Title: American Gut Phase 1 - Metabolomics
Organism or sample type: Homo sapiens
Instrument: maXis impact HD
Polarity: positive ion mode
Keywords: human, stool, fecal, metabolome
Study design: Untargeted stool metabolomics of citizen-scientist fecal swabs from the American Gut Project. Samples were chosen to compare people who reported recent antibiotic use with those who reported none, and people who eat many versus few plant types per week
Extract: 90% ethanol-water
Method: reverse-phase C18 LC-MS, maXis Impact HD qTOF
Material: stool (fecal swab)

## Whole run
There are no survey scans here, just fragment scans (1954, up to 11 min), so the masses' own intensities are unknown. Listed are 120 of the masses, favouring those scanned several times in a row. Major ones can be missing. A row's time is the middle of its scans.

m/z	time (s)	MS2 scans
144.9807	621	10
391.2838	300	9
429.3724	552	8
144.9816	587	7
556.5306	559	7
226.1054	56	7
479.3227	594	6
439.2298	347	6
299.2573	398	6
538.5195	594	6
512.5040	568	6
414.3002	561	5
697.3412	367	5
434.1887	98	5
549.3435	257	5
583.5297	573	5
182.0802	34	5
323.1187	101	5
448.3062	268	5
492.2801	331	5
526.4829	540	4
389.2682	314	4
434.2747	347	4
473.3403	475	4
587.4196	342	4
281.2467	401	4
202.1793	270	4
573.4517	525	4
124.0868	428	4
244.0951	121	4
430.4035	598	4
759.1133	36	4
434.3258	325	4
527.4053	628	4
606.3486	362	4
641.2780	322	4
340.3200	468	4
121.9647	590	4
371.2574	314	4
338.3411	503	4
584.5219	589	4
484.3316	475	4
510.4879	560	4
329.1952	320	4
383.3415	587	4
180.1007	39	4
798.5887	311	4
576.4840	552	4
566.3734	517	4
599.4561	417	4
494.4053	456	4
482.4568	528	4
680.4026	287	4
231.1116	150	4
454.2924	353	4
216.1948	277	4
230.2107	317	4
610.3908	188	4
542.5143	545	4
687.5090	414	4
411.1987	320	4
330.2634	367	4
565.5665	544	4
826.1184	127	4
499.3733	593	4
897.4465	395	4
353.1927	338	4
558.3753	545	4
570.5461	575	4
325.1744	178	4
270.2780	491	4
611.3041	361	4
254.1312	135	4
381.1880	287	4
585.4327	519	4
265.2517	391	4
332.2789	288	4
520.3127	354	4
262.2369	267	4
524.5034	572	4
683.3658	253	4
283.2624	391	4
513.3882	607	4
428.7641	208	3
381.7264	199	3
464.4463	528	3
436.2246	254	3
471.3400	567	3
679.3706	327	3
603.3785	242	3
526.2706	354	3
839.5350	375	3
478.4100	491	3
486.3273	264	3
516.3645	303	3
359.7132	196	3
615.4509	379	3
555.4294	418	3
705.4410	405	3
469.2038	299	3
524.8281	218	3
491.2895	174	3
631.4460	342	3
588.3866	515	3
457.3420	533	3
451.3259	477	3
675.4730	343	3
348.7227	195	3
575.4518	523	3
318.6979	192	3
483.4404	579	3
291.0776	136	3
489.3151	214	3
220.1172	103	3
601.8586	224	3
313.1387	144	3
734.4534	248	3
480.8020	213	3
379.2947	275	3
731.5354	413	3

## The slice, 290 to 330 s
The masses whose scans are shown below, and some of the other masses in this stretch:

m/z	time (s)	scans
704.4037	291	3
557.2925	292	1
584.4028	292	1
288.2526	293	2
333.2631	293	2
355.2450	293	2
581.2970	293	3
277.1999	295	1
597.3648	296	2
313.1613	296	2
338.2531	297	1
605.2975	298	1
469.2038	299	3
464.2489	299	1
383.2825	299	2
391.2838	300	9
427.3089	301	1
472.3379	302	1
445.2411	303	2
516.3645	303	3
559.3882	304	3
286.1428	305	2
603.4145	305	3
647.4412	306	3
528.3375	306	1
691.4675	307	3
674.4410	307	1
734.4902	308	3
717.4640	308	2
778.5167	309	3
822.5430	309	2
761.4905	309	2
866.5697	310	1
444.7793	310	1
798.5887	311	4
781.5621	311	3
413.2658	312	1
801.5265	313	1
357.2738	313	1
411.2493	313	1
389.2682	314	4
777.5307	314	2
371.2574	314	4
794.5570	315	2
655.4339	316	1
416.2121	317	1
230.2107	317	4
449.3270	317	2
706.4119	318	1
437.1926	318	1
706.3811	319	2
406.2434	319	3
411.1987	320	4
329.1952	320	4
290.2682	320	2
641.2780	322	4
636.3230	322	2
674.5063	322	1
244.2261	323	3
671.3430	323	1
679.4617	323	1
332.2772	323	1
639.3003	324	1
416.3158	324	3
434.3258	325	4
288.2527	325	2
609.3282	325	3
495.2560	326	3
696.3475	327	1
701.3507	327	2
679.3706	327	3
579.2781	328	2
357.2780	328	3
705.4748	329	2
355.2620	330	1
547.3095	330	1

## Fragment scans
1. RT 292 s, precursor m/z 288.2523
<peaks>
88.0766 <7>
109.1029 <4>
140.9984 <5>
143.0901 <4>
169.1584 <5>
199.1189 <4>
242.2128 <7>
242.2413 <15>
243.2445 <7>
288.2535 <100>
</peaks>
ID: Likely formula C16H33NO3 ([M+H]+, ion C16H34NO3+).

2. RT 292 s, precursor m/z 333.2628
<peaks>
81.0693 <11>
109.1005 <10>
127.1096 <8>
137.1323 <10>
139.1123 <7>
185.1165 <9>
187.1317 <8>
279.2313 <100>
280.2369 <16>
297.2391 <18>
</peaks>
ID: Likely formula C18H36O5 ([M+H]+, ion C18H37O5+). Class: Fatty Acyls.
Peak formulas, by exact mass:
- 297.2391: C18H33O3+ loss of 2 H2O
- 279.2313: C18H31O2+ loss of 3 H2O
- 187.1317: C10H19O3+
- 137.1323: C10H17+
- 109.1005: C8H13+
- 81.0693: C6H9+
Possible structures for C18H36O5 [M+H]+ (probability):
- 10,11,12-trihydroxyoctadecanoic acid, CCCCCCC(O)C(O)C(O)CCCCCCCCC(=O)O: 9%
- 9,11,12-trihydroxyoctadecanoic acid, CCCCCCC(O)C(O)CC(O)CCCCCCCC(=O)O: 4%
- 9,10,12-trihydroxyoctadecanoic acid, CCCCCCC(O)CC(O)C(O)CCCCCCCC(=O)O: 4%
- Isophloionolic acid, O=C(O)CCCCCCCC(O)C(O)CCCCCCCCO: 3%
- none of these: 80%

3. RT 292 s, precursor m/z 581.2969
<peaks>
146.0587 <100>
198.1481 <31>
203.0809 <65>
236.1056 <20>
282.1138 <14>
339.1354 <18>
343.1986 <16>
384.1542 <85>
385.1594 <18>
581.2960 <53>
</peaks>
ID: Ion formula probably C31H41N4O7+.
Peak formulas, by exact mass:
- 581.2960: C31H41N4O7+ precursor
- 384.1542: C20H22N3O5+
- 343.1986: C20H27N2O3+
- 236.1056: C16H14NO+
- 203.0809: C11H11N2O2+
- 198.1481: C11H20NO2+
- 146.0587: C9H8NO+

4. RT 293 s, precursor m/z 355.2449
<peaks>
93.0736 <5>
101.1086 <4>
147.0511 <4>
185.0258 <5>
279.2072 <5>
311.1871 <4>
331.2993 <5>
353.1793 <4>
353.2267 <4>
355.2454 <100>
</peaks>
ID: Appears at about the same time as scan 2, and the two masses fit one molecule, C18H36O5, as [M+H]+ there and [M+Na]+ here. The ion is then C18H36NaO5+.

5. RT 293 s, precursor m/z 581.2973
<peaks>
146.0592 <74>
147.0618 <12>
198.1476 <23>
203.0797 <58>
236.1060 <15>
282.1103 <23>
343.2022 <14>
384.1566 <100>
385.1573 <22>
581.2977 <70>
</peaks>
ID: Ion formula probably C31H41N4O7+.
Peak formulas, by exact mass:
- 581.2977: C31H41N4O7+ precursor
- 384.1566: C22H24O6+•
- 282.1103: C17H16NO3+
- 236.1060: C16H14NO+
- 203.0797: C11H11N2O2+
- 198.1476: C11H20NO2+
- 146.0592: C9H8NO+

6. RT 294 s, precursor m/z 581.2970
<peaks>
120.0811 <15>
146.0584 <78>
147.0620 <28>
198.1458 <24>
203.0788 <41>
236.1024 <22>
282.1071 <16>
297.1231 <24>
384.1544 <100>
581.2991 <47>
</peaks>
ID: Ion formula probably C31H41N4O7+. A better scan would help confirm this.
Peak formulas, by exact mass:
- 581.2991: C31H41N4O7+ precursor
- 384.1544: C20H22N3O5+
- 297.1231: C17H17N2O3+
- 282.1071: C12H16N3O5+
- 236.1024: C11H14N3O3+
- 203.0788: C11H11N2O2+
- 146.0584: C9H8NO+
- 120.0811: C8H10N+

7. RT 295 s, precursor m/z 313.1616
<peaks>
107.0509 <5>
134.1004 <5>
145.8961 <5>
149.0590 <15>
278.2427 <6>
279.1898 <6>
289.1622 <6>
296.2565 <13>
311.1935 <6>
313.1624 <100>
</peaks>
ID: No confident match or formula.

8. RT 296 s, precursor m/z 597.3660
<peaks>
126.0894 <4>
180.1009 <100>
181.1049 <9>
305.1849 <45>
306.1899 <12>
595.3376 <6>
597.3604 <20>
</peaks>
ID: Tentatively Stercobilinogen, CCC1C(=O)NC(Cc2[nH]c(Cc3[nH]c(CC4NC(=O)C(C)C4CC)c(C)c3CCC(=O)O)c(CCC(=O)O)c2C)C1C (C33H48N4O6, [M+H]+). Class: Tetrapyrroles and derivatives.
Peak formulas, by exact mass:
- 597.3604: C33H49N4O6+ precursor
- 305.1849: C17H25N2O3+
- 180.1009: C10H14NO2+
Possible structures for C33H48N4O6 [M+H]+ (probability):
- Stercobilinogen, CCC1C(=O)NC(Cc2[nH]c(Cc3[nH]c(CC4NC(=O)C(C)C4CC)c(C)c3CCC(=O)O)c(CCC(=O)O)c2C)C1C: 69%
- none of these: 31%

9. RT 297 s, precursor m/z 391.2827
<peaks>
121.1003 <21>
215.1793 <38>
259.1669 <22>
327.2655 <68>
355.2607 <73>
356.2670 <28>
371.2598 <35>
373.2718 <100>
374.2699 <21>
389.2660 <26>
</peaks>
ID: The ion is C24H39O4+. Class: Steroids and steroid derivatives.
Peak formulas, by exact mass:
- 373.2718: C24H37O3+ loss of H2O
- 355.2607: C24H35O2+ loss of 2 H2O
- 327.2655: C23H35O+ loss of CH2O2 + H2O
- 259.1669: C17H23O2+
- 215.1793: C16H23+
- 121.1003: C9H13+

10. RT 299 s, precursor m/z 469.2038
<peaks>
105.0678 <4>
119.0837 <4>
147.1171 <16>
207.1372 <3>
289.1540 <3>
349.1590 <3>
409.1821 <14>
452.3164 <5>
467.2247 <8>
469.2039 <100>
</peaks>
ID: Ion formula probably C21H34NaO10+.
Peak formulas, by exact mass:
- 469.2039: C21H34NaO10+ precursor
- 349.1590: C17H26NaO6+
- 207.1372: C13H19O2+
- 147.1171: C11H15+
- 119.0837: C9H11+

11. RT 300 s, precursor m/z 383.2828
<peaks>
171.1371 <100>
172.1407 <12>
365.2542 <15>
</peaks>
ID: Likely formula C18H36O7 ([M+NH4]+, ion C18H40NO7+). What was isolated is the M+1 isotope of that ion.

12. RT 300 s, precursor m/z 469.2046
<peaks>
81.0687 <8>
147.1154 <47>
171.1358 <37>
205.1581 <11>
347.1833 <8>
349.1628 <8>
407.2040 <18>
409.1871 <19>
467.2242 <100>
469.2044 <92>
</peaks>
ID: Ion formula probably C21H34NaO10+. A better scan would help confirm this.

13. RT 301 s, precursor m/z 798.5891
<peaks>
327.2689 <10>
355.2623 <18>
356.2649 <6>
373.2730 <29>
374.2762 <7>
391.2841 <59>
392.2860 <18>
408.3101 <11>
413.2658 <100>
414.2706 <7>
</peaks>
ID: Ion formula probably C48H80NO8+. Another ion of the same compound would help confirm this.
Peak formulas, by exact mass:
- 413.2658: C26H37O4+
- 408.3101: C24H42NO4+
- 373.2730: C24H37O3+
- 355.2623: C24H35O2+

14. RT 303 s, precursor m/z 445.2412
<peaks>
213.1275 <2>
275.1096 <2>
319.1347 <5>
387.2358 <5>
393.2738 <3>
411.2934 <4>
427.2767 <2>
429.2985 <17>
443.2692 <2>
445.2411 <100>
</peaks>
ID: Ion formula probably C20H38NaO9+. A better scan would help confirm this.

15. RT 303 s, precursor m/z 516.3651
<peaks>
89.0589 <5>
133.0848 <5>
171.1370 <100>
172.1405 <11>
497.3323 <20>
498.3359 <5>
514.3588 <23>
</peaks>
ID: Ranked ion formulas (unconfirmed): C31H50NO5+, score 0.19.

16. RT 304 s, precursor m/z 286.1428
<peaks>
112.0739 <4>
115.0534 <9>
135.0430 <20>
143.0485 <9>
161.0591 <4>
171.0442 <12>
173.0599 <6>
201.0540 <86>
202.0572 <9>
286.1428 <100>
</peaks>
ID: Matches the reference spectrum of Piperine. Formula C17H19NO3, ion [M+H]+, structure O=C(C=CC=Cc1ccc2c(c1)OCO2)N1CCCCC1. Compound class: Alkaloids and derivatives.
Peak formulas, by exact mass:
- 286.1428: C17H20NO3+ precursor
- 201.0540: C12H9O3+ from *C(=O)C=CC=Cc1ccc2c(c1)OCO2
- 173.0599: C11H9O2+ from *C=CC=Cc1ccc2c(c1)OCO2
- 171.0442: C11H7O2+
- 143.0485: C10H7O+
- 135.0430: C8H7O2+
- 115.0534: C9H7+
- 112.0739: C6H10NO+ from *C(=O)N1CCCCC1

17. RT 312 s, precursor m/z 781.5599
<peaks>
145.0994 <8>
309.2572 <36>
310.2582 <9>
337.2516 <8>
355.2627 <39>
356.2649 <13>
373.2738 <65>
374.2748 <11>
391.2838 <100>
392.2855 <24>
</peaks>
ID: The ion is C48H77O8+. Class: Steroids and steroid derivatives.
Peak formulas, by exact mass:
- 391.2838: C24H39O4+
- 373.2738: C24H37O3+
- 355.2627: C24H35O2+
- 337.2516: C24H33O+
- 309.2572: C23H33+
- 145.0994: C11H13+

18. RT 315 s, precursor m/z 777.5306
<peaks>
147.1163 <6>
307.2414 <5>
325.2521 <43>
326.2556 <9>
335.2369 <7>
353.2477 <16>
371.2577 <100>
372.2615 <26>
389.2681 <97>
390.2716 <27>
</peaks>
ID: The ion is C48H73O8+. Class: Steroids and steroid derivatives.
Peak formulas, by exact mass:
- 389.2681: C24H37O4+
- 371.2577: C24H35O3+
- 353.2477: C24H33O2+
- 335.2369: C24H31O+
- 325.2521: C23H33O+
- 307.2414: C23H31+
- 147.1163: C11H15+

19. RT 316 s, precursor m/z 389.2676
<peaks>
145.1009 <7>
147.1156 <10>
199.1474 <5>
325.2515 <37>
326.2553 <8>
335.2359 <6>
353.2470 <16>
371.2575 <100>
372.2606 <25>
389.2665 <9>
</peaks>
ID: The ion is C24H37O4+. Class: Steroids and steroid derivatives.
Peak formulas, by exact mass:
- 389.2665: C24H37O4+ precursor
- 371.2575: C24H35O3+ loss of H2O
- 353.2470: C24H33O2+ loss of 2 H2O
- 335.2359: C24H31O+ loss of 3 H2O
- 325.2515: C23H33O+ loss of CH2O2 + H2O
- 199.1474: C15H19+
- 147.1156: C11H15+
- 145.1009: C11H13+

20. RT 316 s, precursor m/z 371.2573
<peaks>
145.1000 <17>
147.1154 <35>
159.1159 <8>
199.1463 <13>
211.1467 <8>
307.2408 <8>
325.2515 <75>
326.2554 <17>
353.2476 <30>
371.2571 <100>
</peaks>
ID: The ion is C24H35O3+. Class: Steroids and steroid derivatives.
Peak formulas, by exact mass:
- 371.2571: C24H35O3+ precursor
- 353.2476: C24H33O2+ loss of H2O
- 325.2515: C23H33O+ loss of CH2O2
- 307.2408: C23H31+ loss of CH2O2 + H2O
- 211.1467: C16H19+
- 199.1463: C15H19+
- 159.1159: C12H15+
- 147.1154: C11H15+
- 145.1000: C11H13+

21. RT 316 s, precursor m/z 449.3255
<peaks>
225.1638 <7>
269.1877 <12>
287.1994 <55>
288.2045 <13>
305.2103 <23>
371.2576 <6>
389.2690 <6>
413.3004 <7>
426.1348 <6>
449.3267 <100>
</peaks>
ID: Ion formula probably C27H45O5+.
Peak formulas, by exact mass:
- 449.3267: C27H45O5+ precursor
- 413.3004: C27H41O3+ loss of 2 H2O
- 389.2690: C24H37O4+ loss of C3H8O
- 371.2576: C24H35O3+
- 305.2103: C19H29O3+
- 287.1994: C19H27O2+
- 225.1638: C17H21+
Possible structures for C27H44O5 [M+H]+ (probability):
- Agigenin, CC1CCC2(OC1)OC1CC3C4CC(O)C5CC(O)C(O)CC5(C)C4CCC3(C)C1C2C: 14%
- CC1CCC2(OC1)OC1CC3C4CCC5CC(O)CCC5(C)C4C(O)C(O)C3(C)C1C2C: 14%
- CC1CCC2(OC1)OC1CC3C4CC(O)C5CC(O)CC(O)C5(C)C4CCC3(C)C1C2C: 9%
- CC1CCC2(OC1)OC1CC3C4C(O)C(O)C5CC(O)CCC5(C)C4CCC3(C)C1C2C: 8%
- Digitogenin, CC1CCC2(OC1)OC1C(O)C3C4CCC5CC(O)C(O)CC5(C)C4CCC3(C)C1C2C: 4%
- none of these: 51%

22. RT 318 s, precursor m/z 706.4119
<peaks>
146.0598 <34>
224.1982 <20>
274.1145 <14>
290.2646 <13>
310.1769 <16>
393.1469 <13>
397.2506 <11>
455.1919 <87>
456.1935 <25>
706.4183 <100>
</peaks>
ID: No confident match or formula.

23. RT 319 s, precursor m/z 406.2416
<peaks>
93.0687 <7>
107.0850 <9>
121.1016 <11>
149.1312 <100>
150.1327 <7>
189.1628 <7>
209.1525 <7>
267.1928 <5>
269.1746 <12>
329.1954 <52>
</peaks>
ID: Likely formula C19H32O8 ([M+NH4]+, ion C19H36NO8+). Class: Carboxylic acids and derivatives.
Peak formulas, by exact mass:
- 329.1954: C17H29O6+ loss of C2H7NO2
- 269.1746: C15H25O4+
- 267.1928: C16H27O3+
- 209.1525: C13H21O2+
- 189.1628: C14H21+
- 149.1312: C11H17+
- 121.1016: C9H13+
- 107.0850: C8H11+
- 93.0687: C7H9+

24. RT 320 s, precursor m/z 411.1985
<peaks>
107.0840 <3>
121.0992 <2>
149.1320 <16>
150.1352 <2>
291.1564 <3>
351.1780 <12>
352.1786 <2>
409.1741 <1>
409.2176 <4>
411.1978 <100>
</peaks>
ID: Elutes with scan 23, and together they fit one molecule, C19H32O8, as [M+NH4]+ there and [M+Na]+ here. That would make the ion C19H32NaO8+.
Peak formulas, by exact mass:
- 411.1978: C19H32NaO8+ precursor
- 149.1320: C11H17+
- 107.0840: C8H11+

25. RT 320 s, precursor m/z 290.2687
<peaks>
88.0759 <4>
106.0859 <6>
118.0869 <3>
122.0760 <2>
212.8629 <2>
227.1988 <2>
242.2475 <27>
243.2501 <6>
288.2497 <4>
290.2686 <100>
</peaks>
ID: The ion is C16H36NO3+. A better scan would help confirm this.
Peak formulas, by exact mass:
- 290.2686: C16H36NO3+ precursor
- 242.2475: C15H32NO+ loss of CH4O2
- 227.1988: C14H27O2+
- 106.0859: C4H12NO2+
- 88.0759: C4H10NO+

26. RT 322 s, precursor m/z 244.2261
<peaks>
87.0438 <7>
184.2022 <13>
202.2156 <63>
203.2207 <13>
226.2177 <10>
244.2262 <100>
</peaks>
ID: Likely N-lauroylethanolamine, CCCCCCCCCCCC(=O)NCCO or a close isomer (C14H29NO2, [M+H]+). A better scan would help confirm this.
Peak formulas, by exact mass:
- 244.2262: C14H30NO2+ precursor
- 202.2156: C12H28NO+ loss of C2H2O
- 87.0438: C4H7O2+

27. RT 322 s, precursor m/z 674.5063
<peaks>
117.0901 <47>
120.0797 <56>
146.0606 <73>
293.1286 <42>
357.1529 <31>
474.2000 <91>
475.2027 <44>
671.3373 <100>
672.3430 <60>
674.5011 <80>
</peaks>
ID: Ion formula probably C33H72NO12+. A better scan would help confirm this.

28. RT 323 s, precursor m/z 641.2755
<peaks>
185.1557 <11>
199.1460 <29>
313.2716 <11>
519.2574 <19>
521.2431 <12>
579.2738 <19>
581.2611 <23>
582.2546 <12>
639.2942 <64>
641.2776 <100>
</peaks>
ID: Ion formula probably C29H46NaO14+. A better scan would help confirm this.

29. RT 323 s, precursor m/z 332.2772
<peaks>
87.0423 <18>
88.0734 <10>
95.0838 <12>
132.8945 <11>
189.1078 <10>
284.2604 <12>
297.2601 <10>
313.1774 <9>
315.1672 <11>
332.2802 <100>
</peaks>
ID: Ion formula probably C18H38NO4+. This spectrum alone may not be enough to confirm it.

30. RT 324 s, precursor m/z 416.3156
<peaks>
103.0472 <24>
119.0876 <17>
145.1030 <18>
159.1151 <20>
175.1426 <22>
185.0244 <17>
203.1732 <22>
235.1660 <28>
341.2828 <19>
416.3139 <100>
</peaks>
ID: Ion formula probably C26H42NO3+.

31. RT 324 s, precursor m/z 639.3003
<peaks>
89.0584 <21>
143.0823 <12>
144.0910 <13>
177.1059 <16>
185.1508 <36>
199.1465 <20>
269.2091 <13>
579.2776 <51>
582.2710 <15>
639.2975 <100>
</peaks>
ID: Precursor loses C2H4O2 to 579.2776. Low-mass fragments fit 89.0584 C4H9O2+.

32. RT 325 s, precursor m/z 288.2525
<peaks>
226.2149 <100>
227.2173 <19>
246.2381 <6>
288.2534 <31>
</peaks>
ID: Likely formula C16H33NO3 ([M+H]+, ion C16H34NO3+). A better scan would help confirm this.
Peak formulas, by exact mass:
- 288.2534: C16H34NO3+ precursor
- 226.2149: C14H28NO+ loss of C2H6O2

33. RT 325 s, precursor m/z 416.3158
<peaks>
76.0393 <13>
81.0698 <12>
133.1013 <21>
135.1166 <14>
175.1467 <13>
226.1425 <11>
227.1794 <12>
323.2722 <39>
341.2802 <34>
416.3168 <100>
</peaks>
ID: Tentatively Glycolithocholic acid, CC(CCC(=O)NCC(=O)O)C1CCC2C3CCC4CC(O)CCC4(C)C3CCC12C or a related isomer (C26H43NO4, [M+H-H2O]+).

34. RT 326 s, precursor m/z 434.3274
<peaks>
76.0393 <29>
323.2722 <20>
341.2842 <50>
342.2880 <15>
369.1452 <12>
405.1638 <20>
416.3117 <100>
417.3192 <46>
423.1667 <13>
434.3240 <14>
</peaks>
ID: Appears at about the same time as scan 33, and the two masses fit one molecule, C26H43NO4, as [M+H-H2O]+ there and [M+H]+ here. Tentatively Glycolithocholic acid, CC(CCC(=O)NCC(=O)O)C1CCC2C3CCC4CC(O)CCC4(C)C3CCC12C (C26H43NO4, [M+H]+). Class: Steroids and steroid derivatives.
Peak formulas, by exact mass:
- 434.3240: C26H44NO4+ precursor
- 417.3192: C26H43NO3+•
- 416.3117: C26H42NO3+ loss of H2O
- 341.2842: C24H37O+ loss of C2H7NO3
- 323.2722: C24H35+
- 76.0393: C2H6NO2+
Possible structures for C26H43NO4 [M+H]+ (probability):
- Glycolithocholic acid, CC(CCC(=O)NCC(=O)O)C1CCC2C3CCC4CC(O)CCC4(C)C3CCC12C: 51%
- CC(CC(O)C(=O)NCC(=O)O)C1CCC2C3CCC4CCCCC4(C)C3CCC12C: 3%
- none of these: 46%

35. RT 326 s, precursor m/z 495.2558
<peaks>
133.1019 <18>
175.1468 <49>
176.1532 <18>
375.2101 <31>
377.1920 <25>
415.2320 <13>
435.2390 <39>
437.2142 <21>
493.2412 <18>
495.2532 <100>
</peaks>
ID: Ion formula probably C26H39O9+. A better scan would help confirm this.

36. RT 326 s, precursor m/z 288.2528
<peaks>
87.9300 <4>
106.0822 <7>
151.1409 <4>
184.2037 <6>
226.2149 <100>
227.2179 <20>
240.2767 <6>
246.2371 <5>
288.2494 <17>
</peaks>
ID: Likely formula C16H33NO3 ([M+H]+, ion C16H34NO3+). A better scan would help confirm this.
Peak formulas, by exact mass:
- 288.2494: C16H34NO3+ precursor
- 226.2149: C14H28NO+ loss of C2H6O2
- 184.2037: C12H26N+

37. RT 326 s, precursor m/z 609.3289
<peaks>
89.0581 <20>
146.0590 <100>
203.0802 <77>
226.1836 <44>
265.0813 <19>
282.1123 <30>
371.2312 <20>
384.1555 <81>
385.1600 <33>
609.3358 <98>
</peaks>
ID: Low-mass fragments fit 89.0581 C4H9O2+.

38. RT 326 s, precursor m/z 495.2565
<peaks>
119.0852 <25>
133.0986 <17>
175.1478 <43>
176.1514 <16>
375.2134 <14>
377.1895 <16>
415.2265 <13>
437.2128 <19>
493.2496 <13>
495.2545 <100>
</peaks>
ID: Ion formula probably C24H40NaO9+. A better scan would help confirm this.
Peak formulas, by exact mass:
- 415.2265: C19H36NaO8+ loss of C5H4O
- 377.1895: C19H30NaO6+
- 175.1478: C13H19+
- 119.0852: C9H11+

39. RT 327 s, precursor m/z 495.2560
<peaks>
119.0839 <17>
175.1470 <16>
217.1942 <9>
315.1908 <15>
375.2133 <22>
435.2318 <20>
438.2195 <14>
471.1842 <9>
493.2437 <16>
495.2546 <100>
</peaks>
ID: Ion formula probably C24H40NaO9+. A better scan would help confirm this.
Peak formulas, by exact mass:
- 495.2546: C24H40NaO9+ precursor
- 435.2318: C22H36NaO7+ loss of C2H4O2
- 315.1908: C18H28NaO3+
- 217.1942: C16H25+
- 175.1470: C13H19+
- 119.0839: C9H11+

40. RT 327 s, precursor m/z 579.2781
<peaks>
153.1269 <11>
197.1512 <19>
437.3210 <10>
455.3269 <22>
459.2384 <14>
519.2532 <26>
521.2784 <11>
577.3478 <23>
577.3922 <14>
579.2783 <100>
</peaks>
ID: Ion formula probably C28H44NaO11+. A better scan would help confirm this.

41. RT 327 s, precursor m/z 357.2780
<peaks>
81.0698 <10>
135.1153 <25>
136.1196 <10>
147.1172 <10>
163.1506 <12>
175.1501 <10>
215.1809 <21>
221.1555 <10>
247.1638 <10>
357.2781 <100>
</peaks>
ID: The ion is C24H37O2+.

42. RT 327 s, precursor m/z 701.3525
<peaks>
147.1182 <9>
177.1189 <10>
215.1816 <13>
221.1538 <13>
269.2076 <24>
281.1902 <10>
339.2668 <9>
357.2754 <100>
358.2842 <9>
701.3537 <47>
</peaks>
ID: Ranked ion formulas (unconfirmed): C37H51F2N4O5S+, score 0.22.

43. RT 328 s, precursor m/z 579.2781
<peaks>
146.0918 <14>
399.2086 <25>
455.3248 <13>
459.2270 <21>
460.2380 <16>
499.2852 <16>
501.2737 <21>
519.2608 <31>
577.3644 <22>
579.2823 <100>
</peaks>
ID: No annotation.

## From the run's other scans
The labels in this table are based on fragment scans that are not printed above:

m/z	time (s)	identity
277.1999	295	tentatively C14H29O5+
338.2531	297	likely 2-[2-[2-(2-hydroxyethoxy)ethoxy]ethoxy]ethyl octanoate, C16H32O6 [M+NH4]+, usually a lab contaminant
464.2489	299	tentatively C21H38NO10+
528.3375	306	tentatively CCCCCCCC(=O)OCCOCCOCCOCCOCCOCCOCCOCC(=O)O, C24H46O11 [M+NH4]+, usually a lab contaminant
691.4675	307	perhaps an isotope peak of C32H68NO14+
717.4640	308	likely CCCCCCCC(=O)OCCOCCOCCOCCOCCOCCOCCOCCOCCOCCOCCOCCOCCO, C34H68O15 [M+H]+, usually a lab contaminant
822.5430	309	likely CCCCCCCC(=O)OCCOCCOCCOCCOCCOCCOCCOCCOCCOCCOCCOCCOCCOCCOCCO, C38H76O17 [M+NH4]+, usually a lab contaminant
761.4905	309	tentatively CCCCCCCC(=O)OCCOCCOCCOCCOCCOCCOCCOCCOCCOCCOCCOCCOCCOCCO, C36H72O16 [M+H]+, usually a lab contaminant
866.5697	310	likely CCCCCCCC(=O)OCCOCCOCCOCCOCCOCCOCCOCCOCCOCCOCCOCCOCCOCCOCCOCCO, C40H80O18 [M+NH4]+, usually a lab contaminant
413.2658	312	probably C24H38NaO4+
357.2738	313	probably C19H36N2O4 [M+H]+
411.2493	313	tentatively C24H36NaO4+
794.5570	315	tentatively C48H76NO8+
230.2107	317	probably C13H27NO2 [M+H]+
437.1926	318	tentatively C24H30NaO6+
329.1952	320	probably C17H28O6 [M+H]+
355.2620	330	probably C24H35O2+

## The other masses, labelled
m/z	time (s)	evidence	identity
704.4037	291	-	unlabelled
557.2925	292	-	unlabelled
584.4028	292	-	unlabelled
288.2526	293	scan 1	probably C16H33NO3 [M+H]+
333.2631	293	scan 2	probably C18H36O5 [M+H]+
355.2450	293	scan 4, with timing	probably [M+Na]+ of the molecule that gives 333.2631 (C18H36O5)
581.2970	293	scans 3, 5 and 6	tentatively C31H41N4O7+
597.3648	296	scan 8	tentatively Stercobilinogen, C33H48N4O6 [M+H]+
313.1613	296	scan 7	unlabelled
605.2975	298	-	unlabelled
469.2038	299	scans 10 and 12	tentatively C21H34NaO10+
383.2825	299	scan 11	perhaps an isotope peak of C18H40NO7+
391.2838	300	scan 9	C24H39O4+
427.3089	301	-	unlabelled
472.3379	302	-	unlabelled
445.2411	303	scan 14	tentatively C20H38NaO9+
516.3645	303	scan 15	unlabelled
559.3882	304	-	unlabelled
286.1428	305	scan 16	putatively Piperine, C17H19NO3 [M+H]+
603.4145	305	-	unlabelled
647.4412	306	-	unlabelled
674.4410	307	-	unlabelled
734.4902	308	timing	probably [M+NH4]+ of the molecule that gives 717.4640 (C34H68O15), usually a lab contaminant
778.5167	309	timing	probably [M+NH4]+ of the molecule that gives 761.4905 (C36H72O16), usually a lab contaminant
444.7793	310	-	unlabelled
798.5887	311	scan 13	tentatively C48H80NO8+
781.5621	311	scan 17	C48H77O8+
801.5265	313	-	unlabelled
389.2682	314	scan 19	C24H37O4+
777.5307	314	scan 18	C48H73O8+
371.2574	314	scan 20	C24H35O3+
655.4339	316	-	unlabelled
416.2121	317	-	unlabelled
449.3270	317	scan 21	tentatively C27H45O5+
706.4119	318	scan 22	unlabelled
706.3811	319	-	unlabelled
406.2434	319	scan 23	probably C19H32O8 [M+NH4]+
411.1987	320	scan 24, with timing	probably [M+Na]+ of the molecule that gives 406.2434 (C19H32O8)
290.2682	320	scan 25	probably C16H36NO3+
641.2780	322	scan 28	tentatively C29H46NaO14+
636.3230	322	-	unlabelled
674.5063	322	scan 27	tentatively C33H72NO12+
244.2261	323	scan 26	likely N-lauroylethanolamine or an isomer, C14H29NO2 [M+H]+
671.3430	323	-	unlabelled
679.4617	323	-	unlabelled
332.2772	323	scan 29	tentatively C18H38NO4+
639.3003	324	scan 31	unlabelled
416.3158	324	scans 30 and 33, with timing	probably [M+H-H2O]+ of the molecule that gives 434.3258 (tentatively Glycolithocholic acid)
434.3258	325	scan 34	tentatively Glycolithocholic acid, C26H43NO4 [M+H]+
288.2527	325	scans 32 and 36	probably C16H33NO3 [M+H]+
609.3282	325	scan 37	unlabelled
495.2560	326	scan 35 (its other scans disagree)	tentatively C26H39O9+
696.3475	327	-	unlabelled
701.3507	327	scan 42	unlabelled
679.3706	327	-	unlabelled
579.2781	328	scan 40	tentatively C28H44NaO11+
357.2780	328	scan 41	probably C24H37O2+
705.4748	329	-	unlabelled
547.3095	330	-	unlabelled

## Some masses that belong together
- At 293 s, 2 masses probably come from one molecule, C18H36O5: 333.2631 [M+H]+ and 355.2450 [M+Na]+.
- At 308 s, 2 masses probably come from one molecule, likely CCCCCCCC(=O)OCCOCCOCCOCCOCCOCCOCCOCCOCCOCCOCCOCCOCCO (C34H68O15), usually a lab contaminant: 717.4640 [M+H]+ and 734.4902 [M+NH4]+.
- At 309 s, 2 masses probably come from one molecule, tentatively CCCCCCCC(=O)OCCOCCOCCOCCOCCOCCOCCOCCOCCOCCOCCOCCOCCOCCO (C36H72O16), usually a lab contaminant: 761.4905 [M+H]+ and 778.5167 [M+NH4]+.
- At 319 s, 2 masses probably come from one molecule, C19H32O8: 406.2434 [M+NH4]+ and 411.1987 [M+Na]+.
- At 325 s, 2 masses probably come from one molecule, tentatively Glycolithocholic acid (C26H43NO4): 434.3258 [M+H]+ and 416.3158 [M+H-H2O]+.